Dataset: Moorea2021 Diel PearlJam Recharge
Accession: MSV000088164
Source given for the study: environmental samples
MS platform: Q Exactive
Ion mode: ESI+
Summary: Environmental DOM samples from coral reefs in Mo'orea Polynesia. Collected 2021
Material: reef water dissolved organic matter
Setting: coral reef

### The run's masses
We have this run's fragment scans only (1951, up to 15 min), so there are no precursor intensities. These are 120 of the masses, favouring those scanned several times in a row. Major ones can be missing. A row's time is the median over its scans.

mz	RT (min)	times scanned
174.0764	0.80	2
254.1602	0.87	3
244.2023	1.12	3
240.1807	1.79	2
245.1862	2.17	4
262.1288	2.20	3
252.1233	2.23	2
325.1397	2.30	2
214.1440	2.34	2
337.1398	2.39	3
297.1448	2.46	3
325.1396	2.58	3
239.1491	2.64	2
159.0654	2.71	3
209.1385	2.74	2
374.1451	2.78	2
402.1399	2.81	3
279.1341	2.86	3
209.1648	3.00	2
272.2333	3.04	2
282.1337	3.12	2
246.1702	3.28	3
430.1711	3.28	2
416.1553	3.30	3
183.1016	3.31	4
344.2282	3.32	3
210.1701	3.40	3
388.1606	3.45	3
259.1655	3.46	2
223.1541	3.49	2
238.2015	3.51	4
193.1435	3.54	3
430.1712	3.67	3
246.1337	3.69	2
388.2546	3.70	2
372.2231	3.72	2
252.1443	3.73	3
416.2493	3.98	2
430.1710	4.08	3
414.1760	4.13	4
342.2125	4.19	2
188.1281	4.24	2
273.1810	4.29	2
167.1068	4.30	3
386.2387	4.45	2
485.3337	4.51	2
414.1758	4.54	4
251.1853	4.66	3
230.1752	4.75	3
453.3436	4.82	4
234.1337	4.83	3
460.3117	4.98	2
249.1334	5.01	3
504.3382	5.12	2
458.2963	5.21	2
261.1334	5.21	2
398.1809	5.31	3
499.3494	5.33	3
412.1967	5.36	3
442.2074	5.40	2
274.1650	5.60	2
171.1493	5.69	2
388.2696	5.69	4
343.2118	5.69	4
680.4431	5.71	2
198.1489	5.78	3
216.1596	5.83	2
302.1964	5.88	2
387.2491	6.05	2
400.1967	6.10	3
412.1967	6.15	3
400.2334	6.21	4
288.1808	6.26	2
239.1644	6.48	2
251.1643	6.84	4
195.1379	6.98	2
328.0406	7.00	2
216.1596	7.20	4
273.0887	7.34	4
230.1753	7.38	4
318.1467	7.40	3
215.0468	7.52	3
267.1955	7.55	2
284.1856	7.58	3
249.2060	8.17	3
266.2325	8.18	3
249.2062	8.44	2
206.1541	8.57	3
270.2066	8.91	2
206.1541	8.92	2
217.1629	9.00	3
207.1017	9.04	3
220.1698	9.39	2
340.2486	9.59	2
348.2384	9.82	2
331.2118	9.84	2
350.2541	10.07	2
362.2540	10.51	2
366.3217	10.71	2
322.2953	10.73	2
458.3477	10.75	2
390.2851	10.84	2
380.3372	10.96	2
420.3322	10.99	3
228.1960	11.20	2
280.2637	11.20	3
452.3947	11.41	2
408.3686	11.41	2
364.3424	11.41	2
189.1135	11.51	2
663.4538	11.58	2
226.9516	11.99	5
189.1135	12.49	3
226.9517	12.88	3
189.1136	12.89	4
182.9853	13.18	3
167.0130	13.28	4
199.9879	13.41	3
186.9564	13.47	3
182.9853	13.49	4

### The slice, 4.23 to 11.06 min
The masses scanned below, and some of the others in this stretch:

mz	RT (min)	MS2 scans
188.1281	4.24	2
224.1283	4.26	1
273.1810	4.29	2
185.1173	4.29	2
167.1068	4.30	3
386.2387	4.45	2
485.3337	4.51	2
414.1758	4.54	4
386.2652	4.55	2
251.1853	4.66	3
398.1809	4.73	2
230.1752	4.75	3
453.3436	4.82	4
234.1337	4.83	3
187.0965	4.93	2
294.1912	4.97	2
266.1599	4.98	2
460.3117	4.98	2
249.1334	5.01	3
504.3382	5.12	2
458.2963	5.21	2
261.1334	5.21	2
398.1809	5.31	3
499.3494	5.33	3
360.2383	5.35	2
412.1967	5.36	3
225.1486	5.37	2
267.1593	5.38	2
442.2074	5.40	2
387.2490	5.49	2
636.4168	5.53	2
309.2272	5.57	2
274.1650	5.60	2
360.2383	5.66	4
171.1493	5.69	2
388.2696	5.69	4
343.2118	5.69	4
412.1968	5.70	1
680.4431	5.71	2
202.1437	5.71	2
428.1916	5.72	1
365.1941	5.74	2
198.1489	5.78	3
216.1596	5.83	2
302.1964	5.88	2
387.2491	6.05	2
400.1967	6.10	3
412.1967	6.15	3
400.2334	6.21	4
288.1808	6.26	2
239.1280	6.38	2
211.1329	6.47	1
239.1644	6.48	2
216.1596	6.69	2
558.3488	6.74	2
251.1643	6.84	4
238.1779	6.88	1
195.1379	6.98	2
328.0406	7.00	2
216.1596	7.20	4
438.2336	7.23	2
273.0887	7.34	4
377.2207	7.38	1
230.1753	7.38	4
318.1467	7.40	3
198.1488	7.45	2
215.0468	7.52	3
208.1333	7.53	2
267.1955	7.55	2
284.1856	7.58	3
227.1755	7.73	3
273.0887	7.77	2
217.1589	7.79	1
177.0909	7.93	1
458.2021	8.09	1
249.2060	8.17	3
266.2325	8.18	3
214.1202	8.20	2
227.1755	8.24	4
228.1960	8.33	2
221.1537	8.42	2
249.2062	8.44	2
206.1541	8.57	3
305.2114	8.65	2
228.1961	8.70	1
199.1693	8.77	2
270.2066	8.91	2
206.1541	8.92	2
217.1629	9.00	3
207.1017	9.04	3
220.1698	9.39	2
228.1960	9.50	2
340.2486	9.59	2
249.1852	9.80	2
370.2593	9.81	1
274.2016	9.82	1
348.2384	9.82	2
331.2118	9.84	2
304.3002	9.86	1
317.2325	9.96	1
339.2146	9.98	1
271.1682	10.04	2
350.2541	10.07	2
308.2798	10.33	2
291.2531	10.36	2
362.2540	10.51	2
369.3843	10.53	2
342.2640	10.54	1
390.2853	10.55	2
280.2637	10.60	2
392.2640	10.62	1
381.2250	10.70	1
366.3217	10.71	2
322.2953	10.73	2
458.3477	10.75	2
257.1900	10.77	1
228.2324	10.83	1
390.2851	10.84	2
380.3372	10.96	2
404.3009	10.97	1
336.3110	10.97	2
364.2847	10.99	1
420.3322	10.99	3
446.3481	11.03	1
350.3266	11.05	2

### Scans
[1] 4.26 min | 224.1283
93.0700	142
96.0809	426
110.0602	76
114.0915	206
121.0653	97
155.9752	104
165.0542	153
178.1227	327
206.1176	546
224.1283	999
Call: The ion is C12H18NO3+. A better scan would help confirm this.
Peaks:
  93.0700 C7H9+
  96.0809 C6H10N+
  110.0602 C6H8NO+
  114.0915 C6H12NO+
  121.0653 C8H9O+
  165.0542 C9H9O3+
  178.1227 C11H16NO+
  206.1176 C12H16NO2+
  224.1283 precursor

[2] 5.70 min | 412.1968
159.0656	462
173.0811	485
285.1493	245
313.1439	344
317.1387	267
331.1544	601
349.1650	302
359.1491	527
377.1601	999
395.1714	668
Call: Likely formula C20H26O8 ([M+NH4]+, ion C20H30NO8+). A better scan would help confirm this.
Peaks:
  159.0656 C7H11O4+
  173.0811 C8H13O4+
  285.1493 C18H21O3+
  313.1439 C19H21O4+
  317.1387 C18H21O5+
  331.1544 C19H23O5+
  349.1650 C19H25O6+
  359.1491 C20H23O6+
  377.1601 C20H25O7+
  395.1714 C20H27O8+

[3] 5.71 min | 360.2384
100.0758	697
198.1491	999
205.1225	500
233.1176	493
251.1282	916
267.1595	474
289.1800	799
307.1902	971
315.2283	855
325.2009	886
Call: The ion is C18H34NO6+.
Peaks:
  198.1491 C11H20NO2+
  267.1595 C15H23O4+
  289.1800 C18H25O3+
  307.1902 C18H27O4+
  325.2009 C18H29O5+

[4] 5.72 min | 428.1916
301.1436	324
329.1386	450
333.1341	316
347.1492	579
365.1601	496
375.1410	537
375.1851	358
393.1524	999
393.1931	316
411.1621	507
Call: The ion is C20H30NO9+.
Peaks:
  301.1436 C18H21O4+
  329.1386 C19H21O5+
  333.1341 C18H21O6+
  347.1492 C19H23O6+
  365.1601 C19H25O7+

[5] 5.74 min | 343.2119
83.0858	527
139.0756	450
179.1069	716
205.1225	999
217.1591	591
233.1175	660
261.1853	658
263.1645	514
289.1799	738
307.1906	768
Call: Likely formula C18H30O6 ([M+H]+, ion C18H31O6+).
Peaks:
  83.0858 C6H11+
  139.0756 C8H11O2+
  179.1069 C11H15O2+
  217.1591 C15H21O+
  261.1853 C17H25O2+
  263.1645 C16H23O3+
  289.1799 C18H25O3+
  307.1906 C18H27O4+

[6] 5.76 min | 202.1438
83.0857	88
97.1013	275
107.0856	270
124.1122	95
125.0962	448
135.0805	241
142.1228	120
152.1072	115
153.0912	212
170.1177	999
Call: The ion is C10H20NO3+. Likely class: Fatty Acyls.
Peaks:
  83.0857 C6H11+
  97.1013 C7H13+
  107.0856 C8H11+
  124.1122 C8H14N+
  125.0962 C8H13O+
  135.0805 C9H11O+
  142.1228 C8H16NO+
  152.1072 C9H14NO+
  153.0912 C9H13O2+
  170.1177 C9H16NO2+

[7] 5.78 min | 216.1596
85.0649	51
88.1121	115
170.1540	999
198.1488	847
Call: Likely formula C11H21NO3 ([M+H]+, ion C11H22NO3+). Likely class: Fatty Acyls.
Peaks:
  85.0649 C5H9O+
  88.1121 C5H14N+
  170.1540 C10H20NO+
  198.1488 C11H20NO2+
Chance of each structure for C11H21NO3 [M+H]+:
  6-oxo-6-(pentylamino)hexanoic acid, CCCCCNC(=O)CCCCC(=O)O, p=0.39
  6-(3-methylbutylamino)-6-oxohexanoic acid, CC(C)CCNC(=O)CCCCC(=O)O, p=0.19
  6-(2-methylbutylamino)-6-oxohexanoic acid, CCC(C)CNC(=O)CCCCC(=O)O, p=0.09
  none of these, p=0.33

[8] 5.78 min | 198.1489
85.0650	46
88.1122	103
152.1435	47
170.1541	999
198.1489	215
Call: Appears at about the same time as scan 7, and together they fit one molecule, C11H21NO3, as [M+H]+ there and [M+H-H2O]+ here. That would make the ion C11H20NO2+.
Peaks:
  85.0650 C5H9O+
  88.1122 C5H14N+
  152.1435 C10H18N+
  170.1541 C10H20NO+
  198.1489 precursor

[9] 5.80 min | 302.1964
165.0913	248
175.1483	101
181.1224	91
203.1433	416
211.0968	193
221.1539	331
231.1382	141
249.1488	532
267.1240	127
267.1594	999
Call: Likely formula C15H24O5 ([M+NH4]+, ion C15H28NO5+).
Peaks:
  165.0913 C10H13O2+
  175.1483 C13H19+
  181.1224 C11H17O2+
  203.1433 C14H19O+
  221.1539 C14H21O2+
  231.1382 C15H19O2+
  249.1488 C15H21O3+
  267.1594 C15H23O4+

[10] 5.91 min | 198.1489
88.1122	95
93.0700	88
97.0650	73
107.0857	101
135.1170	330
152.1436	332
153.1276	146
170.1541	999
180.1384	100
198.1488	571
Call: Elutes with scan 7, and together they fit one molecule, C11H21NO3, as [M+H]+ there and [M+H-H2O]+ here. The ion is then C11H20NO2+.
Peaks:
  88.1122 C5H14N+
  93.0700 C7H9+
  97.0650 C6H9O+
  107.0857 C8H11+
  135.1170 C10H15+
  152.1436 C10H18N+
  153.1276 C10H17O+
  170.1541 C10H20NO+
  180.1384 C11H18NO+
  198.1488 precursor

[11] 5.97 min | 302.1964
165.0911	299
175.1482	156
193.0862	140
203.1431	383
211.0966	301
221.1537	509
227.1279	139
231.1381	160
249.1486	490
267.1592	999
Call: The ion is C15H28NO5+.
Peaks:
  165.0911 C10H13O2+
  175.1482 C13H19+
  203.1431 C14H19O+
  221.1537 C14H21O2+
  227.1279 C12H19O4+
  231.1381 C15H19O2+
  249.1486 C15H21O3+
  267.1592 C15H23O4+

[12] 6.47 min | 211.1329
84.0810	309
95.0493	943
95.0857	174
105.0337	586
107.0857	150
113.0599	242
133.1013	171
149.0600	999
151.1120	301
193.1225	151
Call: Mass differences fit H2O to 193.1225, C2H4O2 to 151.1120. Low-mass fragments fit 151.1120 C10H15O+, 133.1013 C10H13+, 113.0599 C6H9O2+, 107.0857 C8H11+, 95.0857 C7H11+, 95.0493 C6H7O+. No formula scored well. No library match.

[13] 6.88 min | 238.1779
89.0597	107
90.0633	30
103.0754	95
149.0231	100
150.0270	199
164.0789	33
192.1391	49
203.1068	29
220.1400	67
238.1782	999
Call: The ion is C12H25NNaO2+. This ion alone may not settle the call.

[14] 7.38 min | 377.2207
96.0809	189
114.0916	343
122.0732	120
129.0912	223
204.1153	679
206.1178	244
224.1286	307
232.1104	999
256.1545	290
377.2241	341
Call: Low-mass fragments fit 129.0912 C7H13O2+, 114.0916 C6H12NO+, 96.0809 C6H10N+. Tentative formulas, best first: C17H34N2O5P+, score 0.09. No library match.

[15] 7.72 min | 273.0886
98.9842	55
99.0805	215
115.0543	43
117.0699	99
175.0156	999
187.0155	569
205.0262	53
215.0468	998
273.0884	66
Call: Tentative composition C12H18O5P+.
Peaks:
  98.9842 H4O4P+
  99.0805 C6H11O+
  115.0543 C9H7+
  117.0699 C9H9+
  175.0156 C6H8O4P+
  187.0155 C7H8O4P+
  205.0262 C7H10O5P+
  215.0468 C9H12O4P+
  273.0884 precursor

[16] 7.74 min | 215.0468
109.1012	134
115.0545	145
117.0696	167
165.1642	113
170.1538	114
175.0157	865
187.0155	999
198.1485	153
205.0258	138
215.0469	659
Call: Likely formula C9H11O4P ([M+H]+, ion C9H12O4P+).
Peaks:
  115.0545 C9H7+
  117.0696 C9H9+
  175.0157 C6H8O4P+
  187.0155 C7H8O4P+
  215.0469 precursor

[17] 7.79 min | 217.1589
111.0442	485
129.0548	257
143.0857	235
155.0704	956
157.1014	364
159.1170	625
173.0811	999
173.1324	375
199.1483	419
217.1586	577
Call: The ion is C15H21O+.

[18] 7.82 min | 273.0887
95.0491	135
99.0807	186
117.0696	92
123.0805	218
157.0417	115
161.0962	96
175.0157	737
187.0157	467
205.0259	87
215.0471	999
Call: Tentative composition C12H18O5P+.
Peaks:
  95.0491 C6H7O+
  99.0807 C6H11O+
  117.0696 C9H9+
  123.0805 C8H11O+
  161.0962 C11H13O+
  175.0157 C6H8O4P+
  187.0157 C7H8O4P+
  205.0259 C7H10O5P+
  215.0471 C9H12O4P+

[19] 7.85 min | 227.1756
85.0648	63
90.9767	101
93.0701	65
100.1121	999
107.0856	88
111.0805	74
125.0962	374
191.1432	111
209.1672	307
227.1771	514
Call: Likely formula C12H22N2O2 ([M+H]+, ion C12H23N2O2+).
Peaks:
  85.0648 C5H9O+
  93.0701 C7H9+
  100.1121 C6H14N+
  107.0856 C8H11+
  111.0805 C7H11O+
  125.0962 C8H13O+
  227.1771 precursor
Chance of each structure for C12H22N2O2 [M+H]+:
  1,8-diazacyclotetradecane-2,7-dione, O=C1CCCCC(=O)NCCCCCCN1, p=0.18
  none of these, p=0.82

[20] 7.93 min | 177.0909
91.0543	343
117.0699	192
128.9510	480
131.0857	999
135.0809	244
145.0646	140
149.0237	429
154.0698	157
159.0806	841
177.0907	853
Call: Likely formula C11H12O2 ([M+H]+, ion C11H13O2+).
Peaks:
  91.0543 C7H7+
  117.0699 C9H9+
  131.0857 C10H11+
  135.0809 C9H11O+
  145.0646 C10H9O+
  159.0806 C11H11O+
  177.0907 precursor

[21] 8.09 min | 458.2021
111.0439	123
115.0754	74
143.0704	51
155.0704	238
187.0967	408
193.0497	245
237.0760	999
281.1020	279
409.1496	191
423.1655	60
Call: Likely formula C21H28O10 ([M+NH4]+, ion C21H32NO10+).
Peaks:
  111.0439 C6H7O2+
  115.0754 C6H11O2+
  143.0704 C7H11O3+
  155.0704 C8H11O3+
  187.0967 C9H15O4+
  193.0497 C10H9O4+
  237.0760 C12H13O5+
  281.1020 C14H17O6+
  409.1496 C20H25O9+
  423.1655 C21H27O9+

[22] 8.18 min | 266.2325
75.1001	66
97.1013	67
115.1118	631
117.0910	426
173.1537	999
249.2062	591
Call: [M+NH4]+ of C13H28O4, probably Tri(propylene glycol) butyl ether, CCCCOCC(C)OCC(C)OCC(C)O. Likely class: Organooxygen compounds.
Peaks:
  97.1013 C7H13+
  115.1118 C7H15O+ (piece *C(C)COCCCC)
  117.0910 C6H13O2+ (piece *CC(C)OCC(C)O)
  173.1537 C10H21O2+ (piece *C(C)COC(C)COCCCC)
  249.2062 C13H29O4+
Chance of each structure for C13H28O4 [M+NH4]+:
  Tri(propylene glycol) butyl ether, CCCCOCC(C)OCC(C)OCC(C)O, p=0.71
  3-[3-(3-butoxypropoxy)propoxy]propan-1-ol, CCCCOCCCOCCCOCCCO, p=0.08
  none of these, p=0.21

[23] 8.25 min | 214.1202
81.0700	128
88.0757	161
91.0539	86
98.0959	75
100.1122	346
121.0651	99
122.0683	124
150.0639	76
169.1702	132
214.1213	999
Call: Low-mass fragments fit 121.0651 C8H9O+, 100.1122 C6H14N+, 91.0539 C7H7+, 88.0757 C4H10NO+, 81.0700 C6H9+. No formula scored well. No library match.

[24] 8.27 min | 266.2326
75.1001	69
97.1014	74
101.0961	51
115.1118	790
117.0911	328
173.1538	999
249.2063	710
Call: [M+NH4]+ of C13H28O4; best candidate, uncertain: Tri(propylene glycol) butyl ether, CCCCOCC(C)OCC(C)OCC(C)O. Likely class: Organooxygen compounds.
Peaks:
  97.1014 C7H13+
  101.0961 C6H13O+
  115.1118 C7H15O+
  117.0911 C6H13O2+
  173.1538 C10H21O2+
  249.2063 C13H29O4+
Chance of each structure for C13H28O4 [M+NH4]+:
  Tri(propylene glycol) butyl ether, CCCCOCC(C)OCC(C)OCC(C)O, p=0.70
  3-[3-(3-butoxypropoxy)propoxy]propan-1-ol, CCCCOCCCOCCCOCCCO, p=0.08
  none of these, p=0.22

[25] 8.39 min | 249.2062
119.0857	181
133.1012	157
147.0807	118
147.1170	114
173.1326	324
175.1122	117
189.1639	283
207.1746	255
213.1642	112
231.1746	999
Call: Tentative composition C13H29O4+. A better scan would help confirm this. Some main peaks are unassigned, so the spectrum may be mixed.

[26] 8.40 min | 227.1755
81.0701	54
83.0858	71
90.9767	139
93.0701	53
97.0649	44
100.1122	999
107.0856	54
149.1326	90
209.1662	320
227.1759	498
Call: [M+H]+ of C12H22N2O2; best candidate, uncertain: 1,8-diazacyclotetradecane-2,7-dione, O=C1CCCCC(=O)NCCCCCCN1.
Peaks:
  81.0701 C6H9+
  83.0858 C6H11+
  93.0701 C7H9+
  97.0649 C6H9O+
  100.1122 C6H14N+
  107.0856 C8H11+
  149.1326 C11H17+
  227.1759 precursor
Chance of each structure for C12H22N2O2 [M+H]+:
  1,8-diazacyclotetradecane-2,7-dione, O=C1CCCCC(=O)NCCCCCCN1, p=0.62
  none of these, p=0.38

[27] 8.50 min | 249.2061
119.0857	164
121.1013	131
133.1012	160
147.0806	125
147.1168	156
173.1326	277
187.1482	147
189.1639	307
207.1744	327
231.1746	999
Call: Tentative composition C13H29O4+. A better scan would help confirm this. Some main peaks are unassigned, so the spectrum may be mixed.

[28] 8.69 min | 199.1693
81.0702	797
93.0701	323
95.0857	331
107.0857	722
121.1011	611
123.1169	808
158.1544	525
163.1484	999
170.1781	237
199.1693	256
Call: Likely formula C12H22O2 ([M+H]+, ion C12H23O2+).
Peaks:
  81.0702 C6H9+
  93.0701 C7H9+
  95.0857 C7H11+
  107.0857 C8H11+
  121.1011 C9H13+
  123.1169 C9H15+
  163.1484 C12H19+
  199.1693 precursor

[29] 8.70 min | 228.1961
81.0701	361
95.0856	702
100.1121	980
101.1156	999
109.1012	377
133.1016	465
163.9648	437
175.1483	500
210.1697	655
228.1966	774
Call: Likely formula C13H25NO2 ([M+H]+, ion C13H26NO2+).
Peaks:
  81.0701 C6H9+
  95.0856 C7H11+
  100.1121 C6H14N+
  109.1012 C8H13+
  133.1016 C10H13+
  175.1483 C13H19+
  228.1966 precursor

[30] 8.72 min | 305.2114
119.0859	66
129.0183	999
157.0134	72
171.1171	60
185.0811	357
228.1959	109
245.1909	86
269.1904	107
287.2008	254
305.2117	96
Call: The ion is C19H29O3+. Some main peaks are unassigned, so the spectrum may be mixed.

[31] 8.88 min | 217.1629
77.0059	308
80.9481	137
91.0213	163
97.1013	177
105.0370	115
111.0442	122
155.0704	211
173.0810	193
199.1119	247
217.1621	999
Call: Tentative composition C12H25OS+. The call may need more than this one scan.
Peaks:
  77.0059 C2H5OS+
  91.0213 C3H7OS+
  97.1013 C7H13+
  105.0370 C4H9OS+
  217.1621 precursor

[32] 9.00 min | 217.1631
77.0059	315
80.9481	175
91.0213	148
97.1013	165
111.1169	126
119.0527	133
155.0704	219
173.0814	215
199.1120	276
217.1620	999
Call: Low-mass fragments fit 111.1169 C8H15+, 97.1013 C7H13+. No formula scored well. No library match.

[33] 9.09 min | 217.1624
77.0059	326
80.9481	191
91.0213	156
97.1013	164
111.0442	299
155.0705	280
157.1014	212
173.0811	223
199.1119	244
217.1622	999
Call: Tentative composition C12H25OS+. The call may need more than this one scan.

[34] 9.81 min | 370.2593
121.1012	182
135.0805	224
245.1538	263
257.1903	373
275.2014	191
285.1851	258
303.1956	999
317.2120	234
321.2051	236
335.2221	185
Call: Likely formula C20H32O5 ([M+NH4]+, ion C20H36NO5+).
Peaks:
  121.1012 C9H13+
  135.0805 C9H11O+
  257.1903 C18H25O+
  275.2014 C18H27O2+
  285.1851 C19H25O2+
  303.1956 C19H27O3+
  317.2120 C20H29O3+
  335.2221 C20H31O4+

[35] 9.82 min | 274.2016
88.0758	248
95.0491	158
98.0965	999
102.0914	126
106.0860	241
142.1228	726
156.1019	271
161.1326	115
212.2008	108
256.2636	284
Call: Tentative composition C14H28NO4+.
Peaks:
  88.0758 C4H10NO+
  95.0491 C6H7O+
  98.0965 C6H12N+
  102.0914 C5H12NO+
  106.0860 C4H12NO2+
  142.1228 C8H16NO+
  156.1019 C8H14NO2+
  161.1326 C12H17+
  212.2008 C13H26NO+

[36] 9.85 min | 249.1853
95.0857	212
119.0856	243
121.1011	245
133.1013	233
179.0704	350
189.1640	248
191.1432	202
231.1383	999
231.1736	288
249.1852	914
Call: The ion is C16H25O2+.
Peaks:
  95.0857 C7H11+
  119.0856 C9H11+
  121.1011 C9H13+
  133.1013 C10H13+
  189.1640 C14H21+
  191.1432 C13H19O+
  249.1852 precursor

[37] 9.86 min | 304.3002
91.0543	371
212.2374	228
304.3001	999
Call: The ion is C21H38N+. Likely class: Benzene and substituted derivatives.
Peaks:
  91.0543 C7H7+
  212.2374 C14H30N+
  304.3001 precursor

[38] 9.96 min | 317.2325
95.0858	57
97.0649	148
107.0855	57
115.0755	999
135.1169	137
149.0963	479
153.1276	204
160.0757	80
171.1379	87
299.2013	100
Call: Likely formula C17H32O5 ([M+H]+, ion C17H33O5+).
Peaks:
  95.0858 C7H11+
  97.0649 C6H9O+
  107.0855 C8H11+
  115.0755 C6H11O2+
  135.1169 C10H15+
  149.0963 C10H13O+
  153.1276 C10H17O+
  171.1379 C10H19O2+

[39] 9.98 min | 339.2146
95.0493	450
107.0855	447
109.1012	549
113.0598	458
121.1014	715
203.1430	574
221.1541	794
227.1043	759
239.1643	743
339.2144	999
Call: Elutes with scan 38, and the two masses fit one molecule, C17H32O5, as [M+H]+ there and [M+Na]+ here. So this ion is probably C17H32NaO5+.
Peaks:
  95.0493 C6H7O+
  107.0855 C8H11+
  109.1012 C8H13+
  113.0598 C6H9O2+
  121.1014 C9H13+
  203.1430 C14H19O+
  221.1541 C14H21O2+
  239.1643 C14H23O3+
  339.2144 precursor

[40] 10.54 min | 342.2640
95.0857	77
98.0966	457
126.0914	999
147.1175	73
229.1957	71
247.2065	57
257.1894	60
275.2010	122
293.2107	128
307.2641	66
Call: The ion is C19H36NO4+.
Peaks:
  95.0857 C7H11+
  147.1175 C11H15+
  229.1957 C17H25+
  247.2065 C17H27O+
  257.1894 C18H25O+
  275.2010 C18H27O2+
  293.2107 C18H29O3+

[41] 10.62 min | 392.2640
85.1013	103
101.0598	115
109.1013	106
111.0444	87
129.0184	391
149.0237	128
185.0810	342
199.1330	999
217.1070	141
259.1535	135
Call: Tentative composition C19H38NO7+. A better scan would help confirm this.
Peaks:
  85.1013 C6H13+
  101.0598 C5H9O2+
  109.1013 C8H13+
  111.0444 C6H7O2+
  129.0184 C5H5O4+
  149.0237 C8H5O3+
  185.0810 C9H13O4+
  199.1330 C11H19O3+
  217.1070 C10H17O5+
  259.1535 C13H23O5+

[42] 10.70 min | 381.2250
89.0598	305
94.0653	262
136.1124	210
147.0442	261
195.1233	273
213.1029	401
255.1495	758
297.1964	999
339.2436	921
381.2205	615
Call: Low-mass fragments fit 136.1124 C9H14N+, 94.0653 C6H8N+, 89.0598 C4H9O2+. No formula scored well. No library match.

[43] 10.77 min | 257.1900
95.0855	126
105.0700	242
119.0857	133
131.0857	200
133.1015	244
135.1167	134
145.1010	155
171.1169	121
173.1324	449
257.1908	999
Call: The ion is C18H25O+.
Peaks:
  95.0855 C7H11+
  105.0700 C8H9+
  119.0857 C9H11+
  131.0857 C10H11+
  133.1015 C10H13+
  135.1167 C10H15+
  145.1010 C11H13+
  171.1169 C13H15+
  173.1324 C13H17+
  257.1908 precursor

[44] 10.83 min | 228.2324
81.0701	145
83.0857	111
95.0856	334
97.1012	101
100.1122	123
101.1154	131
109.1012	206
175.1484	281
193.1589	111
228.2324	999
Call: Likely formula C14H29NO ([M+H]+, ion C14H30NO+).
Peaks:
  81.0701 C6H9+
  83.0857 C6H11+
  95.0856 C7H11+
  97.1012 C7H13+
  100.1122 C6H14N+
  109.1012 C8H13+
  228.2324 precursor
Chance of each structure for C14H29NO [M+H]+:
  2-aminotetradec-3-en-1-ol, CCCCCCCCCCC=CC(N)CO, p=0.26
  none of these, p=0.74

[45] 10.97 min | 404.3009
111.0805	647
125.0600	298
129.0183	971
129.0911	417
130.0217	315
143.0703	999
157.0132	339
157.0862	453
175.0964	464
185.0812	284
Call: Likely formula C21H38O6 ([M+NH4]+, ion C21H42NO6+).
Peaks:
  111.0805 C7H11O+
  125.0600 C7H9O2+
  129.0183 C5H5O4+
  129.0911 C7H13O2+
  143.0703 C7H11O3+
  157.0132 C6H5O5+
  157.0862 C8H13O3+
  175.0964 C8H15O4+
  185.0812 C9H13O4+

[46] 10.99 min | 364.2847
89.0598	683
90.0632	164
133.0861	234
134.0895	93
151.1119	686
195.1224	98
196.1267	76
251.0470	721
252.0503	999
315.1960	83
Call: Tentative composition C22H38NO3+. Some main peaks are unassigned, so the spectrum may be mixed.

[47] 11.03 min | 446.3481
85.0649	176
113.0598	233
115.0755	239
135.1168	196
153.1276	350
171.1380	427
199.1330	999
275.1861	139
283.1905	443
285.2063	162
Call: Likely formula C24H44O6 ([M+NH4]+, ion C24H48NO6+).
Peaks:
  85.0649 C5H9O+
  113.0598 C6H9O2+
  115.0755 C6H11O2+
  135.1168 C10H15+
  153.1276 C10H17O+
  171.1380 C10H19O2+
  199.1330 C11H19O3+
  275.1861 C14H27O5+
  285.2063 C16H29O4+

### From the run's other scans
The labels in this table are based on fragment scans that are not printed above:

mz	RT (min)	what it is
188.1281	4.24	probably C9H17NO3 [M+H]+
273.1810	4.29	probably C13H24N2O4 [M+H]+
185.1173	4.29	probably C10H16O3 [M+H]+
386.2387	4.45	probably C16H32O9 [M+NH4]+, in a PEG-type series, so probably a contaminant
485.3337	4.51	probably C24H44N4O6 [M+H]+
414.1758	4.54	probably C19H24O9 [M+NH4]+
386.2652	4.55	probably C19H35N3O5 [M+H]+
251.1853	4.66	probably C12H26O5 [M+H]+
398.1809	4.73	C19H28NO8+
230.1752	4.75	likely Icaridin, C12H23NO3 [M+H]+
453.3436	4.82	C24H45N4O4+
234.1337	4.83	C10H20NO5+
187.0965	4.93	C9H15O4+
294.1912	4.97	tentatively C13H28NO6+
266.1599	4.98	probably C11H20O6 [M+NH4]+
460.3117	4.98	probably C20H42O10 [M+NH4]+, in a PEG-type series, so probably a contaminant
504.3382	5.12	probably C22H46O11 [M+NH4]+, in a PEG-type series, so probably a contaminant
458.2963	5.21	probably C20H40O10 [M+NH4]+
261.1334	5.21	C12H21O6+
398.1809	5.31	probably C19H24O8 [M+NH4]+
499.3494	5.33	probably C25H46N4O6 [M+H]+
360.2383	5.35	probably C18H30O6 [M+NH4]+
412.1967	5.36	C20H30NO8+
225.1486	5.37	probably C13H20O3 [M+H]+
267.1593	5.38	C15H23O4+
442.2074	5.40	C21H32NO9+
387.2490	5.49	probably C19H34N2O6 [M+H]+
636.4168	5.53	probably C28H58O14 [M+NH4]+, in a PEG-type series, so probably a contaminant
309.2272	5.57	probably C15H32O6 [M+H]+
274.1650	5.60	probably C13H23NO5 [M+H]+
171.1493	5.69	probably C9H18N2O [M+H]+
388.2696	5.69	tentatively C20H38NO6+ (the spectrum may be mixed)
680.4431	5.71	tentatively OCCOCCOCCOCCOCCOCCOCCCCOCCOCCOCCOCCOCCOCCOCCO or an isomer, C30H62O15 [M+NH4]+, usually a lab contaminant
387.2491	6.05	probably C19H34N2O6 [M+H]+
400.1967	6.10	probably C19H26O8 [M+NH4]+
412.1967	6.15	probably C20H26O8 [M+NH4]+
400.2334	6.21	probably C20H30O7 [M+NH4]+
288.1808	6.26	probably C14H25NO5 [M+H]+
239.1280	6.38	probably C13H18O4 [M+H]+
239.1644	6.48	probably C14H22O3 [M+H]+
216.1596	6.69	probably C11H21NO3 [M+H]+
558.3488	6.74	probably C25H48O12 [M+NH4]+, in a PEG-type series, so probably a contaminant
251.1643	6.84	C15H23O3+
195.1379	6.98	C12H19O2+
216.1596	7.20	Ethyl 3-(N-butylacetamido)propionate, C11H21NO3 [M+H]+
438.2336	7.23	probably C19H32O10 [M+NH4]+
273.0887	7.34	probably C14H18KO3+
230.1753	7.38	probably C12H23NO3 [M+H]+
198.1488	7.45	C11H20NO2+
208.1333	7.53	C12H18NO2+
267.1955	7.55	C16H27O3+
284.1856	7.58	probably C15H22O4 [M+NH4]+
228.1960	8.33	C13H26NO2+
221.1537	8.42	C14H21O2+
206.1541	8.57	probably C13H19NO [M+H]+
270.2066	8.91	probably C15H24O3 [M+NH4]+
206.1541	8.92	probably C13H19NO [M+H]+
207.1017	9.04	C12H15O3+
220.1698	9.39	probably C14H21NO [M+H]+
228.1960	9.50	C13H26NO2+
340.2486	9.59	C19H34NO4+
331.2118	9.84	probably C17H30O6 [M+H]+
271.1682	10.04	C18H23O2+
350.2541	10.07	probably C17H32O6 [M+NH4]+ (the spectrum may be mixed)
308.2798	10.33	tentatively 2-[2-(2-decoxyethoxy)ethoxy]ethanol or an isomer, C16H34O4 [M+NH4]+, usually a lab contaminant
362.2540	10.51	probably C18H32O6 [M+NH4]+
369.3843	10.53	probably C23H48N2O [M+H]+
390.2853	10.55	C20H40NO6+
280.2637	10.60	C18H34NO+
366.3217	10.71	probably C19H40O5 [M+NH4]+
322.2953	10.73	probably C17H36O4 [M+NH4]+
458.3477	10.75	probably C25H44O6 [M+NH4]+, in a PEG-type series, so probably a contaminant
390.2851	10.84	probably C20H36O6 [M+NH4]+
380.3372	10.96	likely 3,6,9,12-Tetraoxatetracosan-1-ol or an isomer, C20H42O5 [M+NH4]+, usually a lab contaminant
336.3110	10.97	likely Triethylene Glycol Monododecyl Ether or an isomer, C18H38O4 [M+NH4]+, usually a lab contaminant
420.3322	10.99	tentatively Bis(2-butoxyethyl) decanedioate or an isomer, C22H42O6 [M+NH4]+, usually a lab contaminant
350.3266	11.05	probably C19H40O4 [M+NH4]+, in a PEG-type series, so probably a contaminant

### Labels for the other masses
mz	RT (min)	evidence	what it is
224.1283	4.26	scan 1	probably C12H18NO3+
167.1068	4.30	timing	probably [M+H-H2O]+ of the molecule that gives 185.1173 (C10H16O3)
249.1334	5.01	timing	probably [M+H]+ of the molecule that gives 266.1599 (C11H20O6)
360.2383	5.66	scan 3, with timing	probably [M+NH4]+ of the molecule that gives 343.2118 (C18H30O6)
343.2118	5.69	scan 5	probably C18H30O6 [M+H]+
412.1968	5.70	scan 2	probably C20H26O8 [M+NH4]+
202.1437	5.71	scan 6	C10H20NO3+
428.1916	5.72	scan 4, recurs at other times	C20H30NO9+ (perhaps background, or a peak's tail)
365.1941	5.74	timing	probably [M+Na]+ of the molecule that gives 343.2118 (C18H30O6)
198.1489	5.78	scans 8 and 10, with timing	probably [M+H-H2O]+ of the molecule that gives 216.1596 (C11H21NO3)
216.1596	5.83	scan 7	probably C11H21NO3 [M+H]+
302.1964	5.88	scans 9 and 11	probably C15H24O5 [M+NH4]+
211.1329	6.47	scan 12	unknown
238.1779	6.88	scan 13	probably C12H25NNaO2+
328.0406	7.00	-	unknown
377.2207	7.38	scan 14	unknown
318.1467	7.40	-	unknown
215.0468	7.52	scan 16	probably C9H11O4P [M+H]+
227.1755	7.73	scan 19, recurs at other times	probably C12H22N2O2 [M+H]+ (perhaps background, or a peak's tail)
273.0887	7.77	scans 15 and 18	tentatively C12H18O5P+
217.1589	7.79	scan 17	probably C15H21O+
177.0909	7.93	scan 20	probably C11H12O2 [M+H]+
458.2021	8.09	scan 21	probably C21H28O10 [M+NH4]+
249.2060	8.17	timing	probably [M+H]+ of the molecule that gives 266.2325 (likely Tri(propylene glycol) butyl ether), usually a lab contaminant
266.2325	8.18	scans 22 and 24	likely Tri(propylene glycol) butyl ether, C13H28O4 [M+NH4]+, usually a lab contaminant
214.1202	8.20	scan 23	unknown
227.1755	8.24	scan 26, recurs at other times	tentatively 1,8-diazacyclotetradecane-2,7-dione, C12H22N2O2 [M+H]+, usually a lab contaminant (perhaps background, or a peak's tail)
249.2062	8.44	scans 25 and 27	tentatively C13H29O4+ (the spectrum may be mixed)
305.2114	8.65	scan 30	probably C19H29O3+ (the spectrum may be mixed)
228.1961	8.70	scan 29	probably C13H25NO2 [M+H]+
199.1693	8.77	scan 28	probably C12H22O2 [M+H]+
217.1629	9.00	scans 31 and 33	tentatively C12H25OS+
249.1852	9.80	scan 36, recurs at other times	C16H25O2+ (perhaps background, or a peak's tail)
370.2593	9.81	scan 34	probably C20H32O5 [M+NH4]+
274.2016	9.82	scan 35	tentatively C14H28NO4+
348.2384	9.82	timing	probably [M+NH4]+ of the molecule that gives 331.2118 (C17H30O6)
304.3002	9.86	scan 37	C21H38N+
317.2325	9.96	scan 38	probably C17H32O5 [M+H]+
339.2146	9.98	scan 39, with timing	probably [M+Na]+ of the molecule that gives 317.2325 (C17H32O5)
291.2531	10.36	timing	probably [M+H]+ of the molecule that gives 308.2798 (tentatively 2-[2-(2-decoxyethoxy)ethoxy]ethanol or an isomer), usually a lab contaminant
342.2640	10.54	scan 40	C19H36NO4+
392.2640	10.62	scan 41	tentatively C19H38NO7+
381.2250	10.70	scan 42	unknown
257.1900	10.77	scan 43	C18H25O+
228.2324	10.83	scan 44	probably C14H29NO [M+H]+
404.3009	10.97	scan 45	probably C21H38O6 [M+NH4]+
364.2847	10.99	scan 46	tentatively C22H38NO3+ (the spectrum may be mixed)
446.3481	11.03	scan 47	probably C24H44O6 [M+NH4]+

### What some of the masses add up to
- At 4.29 min, 2 masses probably come from one molecule, C10H16O3: 185.1173 [M+H]+ and 167.1068 [M+H-H2O]+.
- At 4.98 min, 2 masses probably come from one molecule, C11H20O6: 266.1599 [M+NH4]+ and 249.1334 [M+H]+.
- At 5.69 min, 3 masses probably come from one molecule, C18H30O6: 343.2118 [M+H]+, 365.1941 [M+Na]+ and 360.2383 [M+NH4]+.
- At 5.83 min, 2 masses probably come from one molecule, C11H21NO3: 216.1596 [M+H]+ and 198.1489 [M+H-H2O]+.
- At 8.18 min, 2 masses probably come from one molecule, likely Tri(propylene glycol) butyl ether (C13H28O4), usually a lab contaminant: 266.2325 [M+NH4]+ and 249.2060 [M+H]+.
- At 9.84 min, 2 masses probably come from one molecule, C17H30O6: 331.2118 [M+H]+ and 348.2384 [M+NH4]+.
- At 9.96 min, 2 masses probably come from one molecule, C17H32O5: 317.2325 [M+H]+ and 339.2146 [M+Na]+.
- At 10.33 min, 2 masses probably come from one molecule, tentatively 2-[2-(2-decoxyethoxy)ethoxy]ethanol or an isomer (C16H34O4), usually a lab contaminant: 308.2798 [M+NH4]+ and 291.2531 [M+H]+.